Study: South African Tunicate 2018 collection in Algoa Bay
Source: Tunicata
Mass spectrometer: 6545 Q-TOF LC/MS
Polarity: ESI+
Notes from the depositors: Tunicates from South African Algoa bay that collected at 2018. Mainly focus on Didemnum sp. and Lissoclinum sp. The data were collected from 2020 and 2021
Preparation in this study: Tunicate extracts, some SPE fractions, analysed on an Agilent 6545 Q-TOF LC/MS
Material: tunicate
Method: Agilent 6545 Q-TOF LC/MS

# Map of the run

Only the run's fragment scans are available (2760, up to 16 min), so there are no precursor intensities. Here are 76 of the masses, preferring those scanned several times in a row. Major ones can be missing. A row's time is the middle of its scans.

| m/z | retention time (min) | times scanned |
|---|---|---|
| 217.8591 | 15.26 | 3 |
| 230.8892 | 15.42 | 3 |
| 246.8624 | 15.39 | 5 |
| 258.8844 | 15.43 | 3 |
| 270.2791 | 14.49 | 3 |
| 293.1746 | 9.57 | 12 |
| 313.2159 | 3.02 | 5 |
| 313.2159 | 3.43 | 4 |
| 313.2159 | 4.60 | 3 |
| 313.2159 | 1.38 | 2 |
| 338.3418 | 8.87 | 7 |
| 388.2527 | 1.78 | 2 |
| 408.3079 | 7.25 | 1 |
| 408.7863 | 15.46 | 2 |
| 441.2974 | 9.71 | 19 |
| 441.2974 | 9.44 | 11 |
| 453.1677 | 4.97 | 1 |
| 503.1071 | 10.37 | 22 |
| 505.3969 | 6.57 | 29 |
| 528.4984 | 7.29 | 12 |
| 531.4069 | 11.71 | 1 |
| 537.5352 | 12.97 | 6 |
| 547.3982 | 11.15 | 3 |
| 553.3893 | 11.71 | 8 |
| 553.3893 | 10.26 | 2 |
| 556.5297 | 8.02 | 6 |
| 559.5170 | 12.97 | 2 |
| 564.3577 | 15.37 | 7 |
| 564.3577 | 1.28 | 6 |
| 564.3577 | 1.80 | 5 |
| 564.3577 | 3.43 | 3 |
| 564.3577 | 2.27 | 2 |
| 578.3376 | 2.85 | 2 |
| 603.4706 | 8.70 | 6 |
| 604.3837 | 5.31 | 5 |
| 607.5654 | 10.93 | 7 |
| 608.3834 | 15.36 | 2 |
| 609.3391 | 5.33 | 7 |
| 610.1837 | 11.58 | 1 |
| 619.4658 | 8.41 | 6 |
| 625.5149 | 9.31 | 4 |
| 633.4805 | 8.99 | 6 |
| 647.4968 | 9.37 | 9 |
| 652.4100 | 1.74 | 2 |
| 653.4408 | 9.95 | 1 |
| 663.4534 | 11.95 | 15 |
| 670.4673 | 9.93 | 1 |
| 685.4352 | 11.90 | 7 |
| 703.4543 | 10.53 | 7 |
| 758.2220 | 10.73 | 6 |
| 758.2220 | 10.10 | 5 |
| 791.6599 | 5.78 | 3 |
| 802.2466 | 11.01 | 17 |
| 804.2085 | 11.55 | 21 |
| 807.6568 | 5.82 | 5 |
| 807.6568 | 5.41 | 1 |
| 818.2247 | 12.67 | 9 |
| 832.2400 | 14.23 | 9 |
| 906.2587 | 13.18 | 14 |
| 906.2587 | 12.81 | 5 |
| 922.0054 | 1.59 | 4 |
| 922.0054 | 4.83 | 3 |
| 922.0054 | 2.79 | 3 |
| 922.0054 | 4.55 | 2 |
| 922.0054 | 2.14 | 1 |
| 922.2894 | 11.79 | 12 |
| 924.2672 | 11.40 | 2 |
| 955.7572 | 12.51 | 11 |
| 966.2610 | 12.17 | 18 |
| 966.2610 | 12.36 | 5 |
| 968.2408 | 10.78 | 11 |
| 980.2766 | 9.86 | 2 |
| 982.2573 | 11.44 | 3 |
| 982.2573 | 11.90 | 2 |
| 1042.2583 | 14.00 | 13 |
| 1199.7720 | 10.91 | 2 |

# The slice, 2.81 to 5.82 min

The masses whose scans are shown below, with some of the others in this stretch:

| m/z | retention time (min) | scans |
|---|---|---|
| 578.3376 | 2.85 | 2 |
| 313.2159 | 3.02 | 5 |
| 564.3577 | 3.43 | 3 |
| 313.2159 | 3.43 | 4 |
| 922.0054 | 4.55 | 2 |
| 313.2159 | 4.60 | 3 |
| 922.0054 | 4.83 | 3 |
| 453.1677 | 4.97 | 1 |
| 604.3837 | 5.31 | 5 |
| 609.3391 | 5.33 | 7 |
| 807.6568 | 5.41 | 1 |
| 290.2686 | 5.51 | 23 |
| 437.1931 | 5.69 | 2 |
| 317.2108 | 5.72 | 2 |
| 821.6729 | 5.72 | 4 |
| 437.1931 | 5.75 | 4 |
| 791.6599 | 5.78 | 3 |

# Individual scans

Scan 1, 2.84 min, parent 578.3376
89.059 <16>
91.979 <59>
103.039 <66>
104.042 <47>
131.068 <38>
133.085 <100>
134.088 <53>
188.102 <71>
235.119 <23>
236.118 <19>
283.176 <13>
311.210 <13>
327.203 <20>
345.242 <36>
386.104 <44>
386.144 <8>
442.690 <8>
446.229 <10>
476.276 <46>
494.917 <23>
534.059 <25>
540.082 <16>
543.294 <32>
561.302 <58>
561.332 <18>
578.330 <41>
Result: Small ions: 103.039 C4H7O3+, 89.059 C4H9O2+. Possible markers: 89.059 (polyethylene glycol unit). No confident formula. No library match.

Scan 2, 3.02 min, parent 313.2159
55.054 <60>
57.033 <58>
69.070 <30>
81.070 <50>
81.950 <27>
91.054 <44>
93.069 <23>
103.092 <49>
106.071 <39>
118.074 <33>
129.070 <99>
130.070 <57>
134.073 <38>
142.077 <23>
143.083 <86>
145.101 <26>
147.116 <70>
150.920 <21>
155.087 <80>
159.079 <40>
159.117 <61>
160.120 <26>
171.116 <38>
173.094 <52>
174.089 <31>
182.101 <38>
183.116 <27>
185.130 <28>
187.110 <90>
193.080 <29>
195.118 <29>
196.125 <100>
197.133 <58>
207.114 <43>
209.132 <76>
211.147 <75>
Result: Composition C21H29O2+; not identified further.
Ranked candidates: C=C1C(=CC=C2CCCC3(C)C=CCC23)CCCC1OC(C)=O as [M+H]+ 4%; COC(=O)C1(C)CCCC2(C)c3ccc(C(C)C)cc3C(O)CC12 as [M+H-H2O]+ 3%; COC(=O)C1(C)CCCC2(C)c3ccc(C(C)C)cc3C=CC12 as [M+H]+ 3%; not listed 90%
Peak formulas, by exact mass: 55.054 = C4H7+; 57.033 = C3H5O+; 69.070 = C5H9+; 81.070 = C6H9+; 91.054 = C7H7+; 93.069 = C7H9+; 129.070 = C10H9+; 134.073 = C9H10O+•; 142.077 = C11H10+•; 145.101 = C11H13+; 147.116 = C11H15+; 159.079 = C11H11O+; 159.117 = C12H15+; 171.116 = C13H15+; 195.118 = C15H15+; 196.125 = C15H16+•; 197.133 = C15H17+; 209.132 = C16H17+; 211.147 = C16H19+

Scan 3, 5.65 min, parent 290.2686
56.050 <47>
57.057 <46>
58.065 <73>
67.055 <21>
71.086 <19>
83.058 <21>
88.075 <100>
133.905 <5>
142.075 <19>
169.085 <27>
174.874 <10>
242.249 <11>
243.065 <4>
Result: Composition C16H36NO3+; not identified further.
Peak formulas, by exact mass: 56.050 = C3H6N+; 58.065 = C3H8N+; 67.055 = C5H7+; 71.086 = C5H11+; 88.075 = C4H10NO+; 242.249 = C15H32NO+

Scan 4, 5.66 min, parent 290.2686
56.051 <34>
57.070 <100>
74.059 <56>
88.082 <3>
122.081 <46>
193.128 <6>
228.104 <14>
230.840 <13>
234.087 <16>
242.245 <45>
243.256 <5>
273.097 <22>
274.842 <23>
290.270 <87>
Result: Likely formula C16H35NO3 ([M+H]+, ion C16H36NO3+).
Ranked candidates for C16H32O3 [M+NH4]+: hydroxyhexadecanoate, CCCCCCCCCCCCCCC(O)C(=O)O 17%; not listed 83%
Peak formulas, by exact mass: 57.070 = C4H9+; 74.059 = C3H8NO+; 122.081 = C4H12NO3+; 290.270 = C16H36NO3+ precursor

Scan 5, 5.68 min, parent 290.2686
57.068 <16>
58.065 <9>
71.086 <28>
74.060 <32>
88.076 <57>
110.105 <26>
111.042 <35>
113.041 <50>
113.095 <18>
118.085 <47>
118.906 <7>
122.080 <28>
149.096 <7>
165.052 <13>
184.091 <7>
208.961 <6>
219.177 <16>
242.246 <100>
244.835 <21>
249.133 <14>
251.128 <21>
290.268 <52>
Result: Composition C16H36NO3+; not identified further. A better scan would help confirm this.

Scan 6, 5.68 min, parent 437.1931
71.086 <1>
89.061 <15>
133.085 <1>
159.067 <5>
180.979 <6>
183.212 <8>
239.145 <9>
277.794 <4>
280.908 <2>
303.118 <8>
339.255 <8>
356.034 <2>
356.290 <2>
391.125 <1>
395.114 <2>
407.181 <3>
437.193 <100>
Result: Tentative composition C24H30NaO6+. A better scan would help confirm this.

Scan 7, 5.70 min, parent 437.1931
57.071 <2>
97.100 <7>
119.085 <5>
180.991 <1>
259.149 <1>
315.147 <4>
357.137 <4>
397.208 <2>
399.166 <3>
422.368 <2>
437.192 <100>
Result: Tentative composition C24H30NaO6+. A better scan would help confirm this.

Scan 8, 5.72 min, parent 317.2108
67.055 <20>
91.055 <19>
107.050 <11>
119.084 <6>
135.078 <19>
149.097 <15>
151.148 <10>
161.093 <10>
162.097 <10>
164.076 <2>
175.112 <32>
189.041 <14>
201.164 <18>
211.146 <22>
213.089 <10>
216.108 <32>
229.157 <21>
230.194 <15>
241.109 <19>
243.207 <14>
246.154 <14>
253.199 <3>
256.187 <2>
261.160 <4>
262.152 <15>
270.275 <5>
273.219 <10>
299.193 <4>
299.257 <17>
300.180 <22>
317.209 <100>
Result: Composition C20H29O3+; not identified further.

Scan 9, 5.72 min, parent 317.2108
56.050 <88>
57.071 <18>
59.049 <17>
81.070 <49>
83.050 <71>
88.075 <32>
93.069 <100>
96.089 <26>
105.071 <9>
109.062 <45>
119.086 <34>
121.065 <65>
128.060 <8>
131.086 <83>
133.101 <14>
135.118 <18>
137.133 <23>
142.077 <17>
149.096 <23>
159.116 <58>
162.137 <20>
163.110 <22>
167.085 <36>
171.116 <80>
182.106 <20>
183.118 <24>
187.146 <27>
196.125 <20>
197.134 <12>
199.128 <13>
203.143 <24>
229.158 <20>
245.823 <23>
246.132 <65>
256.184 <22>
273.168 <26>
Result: Likely formula C20H28O3 ([M+H]+, ion C20H29O3+).
Ranked candidates for C20H28O3 [M+H]+: Gestronol, CC(=O)C1(O)CCC2C3CCC4=CC(=O)CCC4C3CCC21C 31%; CCC12CC(C)(O)C3C4CCC(=O)C=C4CCC3C1CCC2=O 5%; CC(=O)C1CCC2C3CCC4=CC(=O)CCC4(C)C3OCC12C 3%; not listed 61%
Peak formulas, by exact mass: 59.049 = C3H7O+; 81.070 = C6H9+; 83.050 = C5H7O+; 93.069 = C7H9+; 121.065 = C8H9O+; 131.086 = C10H11+; 133.101 = C10H13+; 135.118 = C10H15+; 137.133 = C10H17+; 142.077 = C11H10+•; 149.096 = C10H13O+; 159.116 = C12H15+; 167.085 = C13H11+; 171.116 = C13H15+; 183.118 = C14H15+; 196.125 = C15H16+•; 203.143 = C14H19O+; 229.158 = C16H21O+

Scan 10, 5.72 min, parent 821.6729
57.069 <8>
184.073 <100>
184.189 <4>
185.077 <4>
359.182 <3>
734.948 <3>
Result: Likely formula C45H93N2O8P ([M+H]+, ion C45H94N2O8P+). Likely class: Glycerophospholipids.
Peak formulas, by exact mass: 57.069 = C4H9+; 184.073 = C5H15NO4P+

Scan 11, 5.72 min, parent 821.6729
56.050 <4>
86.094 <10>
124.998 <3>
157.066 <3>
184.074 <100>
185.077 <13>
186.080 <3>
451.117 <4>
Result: Likely formula C45H93N2O8P ([M+H]+, ion C45H94N2O8P+). Likely class: Glycerophospholipids.
Peak formulas, by exact mass: 184.074 = C5H15NO4P+

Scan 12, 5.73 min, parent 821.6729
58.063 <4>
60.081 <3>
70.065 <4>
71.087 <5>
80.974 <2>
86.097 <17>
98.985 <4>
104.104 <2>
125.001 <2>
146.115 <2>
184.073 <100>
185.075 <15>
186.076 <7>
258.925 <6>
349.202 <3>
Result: Tentative composition C45H94N2O8P+.
Peak formulas, by exact mass: 86.097 = C5H12N+; 184.073 = C5H15NO4P+

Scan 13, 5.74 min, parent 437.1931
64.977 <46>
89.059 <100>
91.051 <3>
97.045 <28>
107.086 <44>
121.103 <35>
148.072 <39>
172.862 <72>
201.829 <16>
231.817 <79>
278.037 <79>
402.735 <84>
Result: Tentative composition C24H30NaO6+. A better scan would help confirm this. Much of the strong signal is not assigned to this ion.

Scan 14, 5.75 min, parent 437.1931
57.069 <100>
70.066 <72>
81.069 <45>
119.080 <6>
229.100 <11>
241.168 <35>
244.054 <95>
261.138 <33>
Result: Small ions: 70.066 C4H8N+, 57.069 C4H9+. Possible markers: 70.066 (proline immonium). Tentative formulas, best first: C22H33N2O3S2+ 0.09. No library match.

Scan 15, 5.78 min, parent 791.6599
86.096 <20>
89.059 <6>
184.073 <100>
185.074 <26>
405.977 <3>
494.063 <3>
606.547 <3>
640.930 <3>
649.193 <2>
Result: Tentative composition C44H92N2O7P+.
Peak formulas, by exact mass: 86.096 = C5H12N+; 184.073 = C5H15NO4P+

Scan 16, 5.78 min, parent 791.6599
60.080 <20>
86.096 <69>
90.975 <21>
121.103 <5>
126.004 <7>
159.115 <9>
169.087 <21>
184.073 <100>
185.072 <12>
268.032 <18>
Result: Tentative composition C44H92N2O7P+. A better scan would help confirm this.
Peak formulas, by exact mass: 86.096 = C5H12N+; 169.087 = C9H13O3+; 184.073 = C5H15NO4P+

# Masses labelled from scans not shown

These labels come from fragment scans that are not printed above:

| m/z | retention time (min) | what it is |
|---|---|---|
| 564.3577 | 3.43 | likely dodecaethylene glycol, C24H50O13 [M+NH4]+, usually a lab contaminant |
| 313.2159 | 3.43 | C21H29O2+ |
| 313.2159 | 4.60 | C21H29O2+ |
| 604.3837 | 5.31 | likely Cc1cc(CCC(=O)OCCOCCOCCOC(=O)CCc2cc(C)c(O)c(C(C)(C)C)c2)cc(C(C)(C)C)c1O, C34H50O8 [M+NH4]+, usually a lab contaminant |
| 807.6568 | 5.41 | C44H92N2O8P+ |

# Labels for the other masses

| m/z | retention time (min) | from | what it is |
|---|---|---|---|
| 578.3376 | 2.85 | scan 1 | unknown |
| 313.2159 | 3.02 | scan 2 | C21H29O2+ |
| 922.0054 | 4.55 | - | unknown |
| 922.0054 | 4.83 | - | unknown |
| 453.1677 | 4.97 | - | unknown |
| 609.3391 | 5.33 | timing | probably [M+Na]+ of the molecule that gives 604.3837 (C34H50O8), usually a lab contaminant |
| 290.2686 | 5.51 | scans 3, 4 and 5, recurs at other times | probably C16H35NO3 [M+H]+ (perhaps background, or a peak's tail) |
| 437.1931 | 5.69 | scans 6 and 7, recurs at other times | tentatively C24H30NaO6+ (perhaps background, or a peak's tail) |
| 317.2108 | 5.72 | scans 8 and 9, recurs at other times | probably C20H28O3 [M+H]+ (perhaps background, or a peak's tail) |
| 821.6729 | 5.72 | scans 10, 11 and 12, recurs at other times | probably C45H93N2O8P [M+H]+ (perhaps background, or a peak's tail) |
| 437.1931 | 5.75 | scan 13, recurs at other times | tentatively C24H30NaO6+ (the spectrum may be mixed) (perhaps background, or a peak's tail) |
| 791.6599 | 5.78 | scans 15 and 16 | tentatively C44H92N2O7P+ |

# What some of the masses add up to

- At 5.31 min, 2 masses probably come from one molecule, likely Cc1cc(CCC(=O)OCCOCCOCCOC(=O)CCc2cc(C)c(O)c(C(C)(C)C)c2)cc(C(C)(C)C)c1O (C34H50O8), usually a lab contaminant: 604.3837 [M+NH4]+ and 609.3391 [M+Na]+.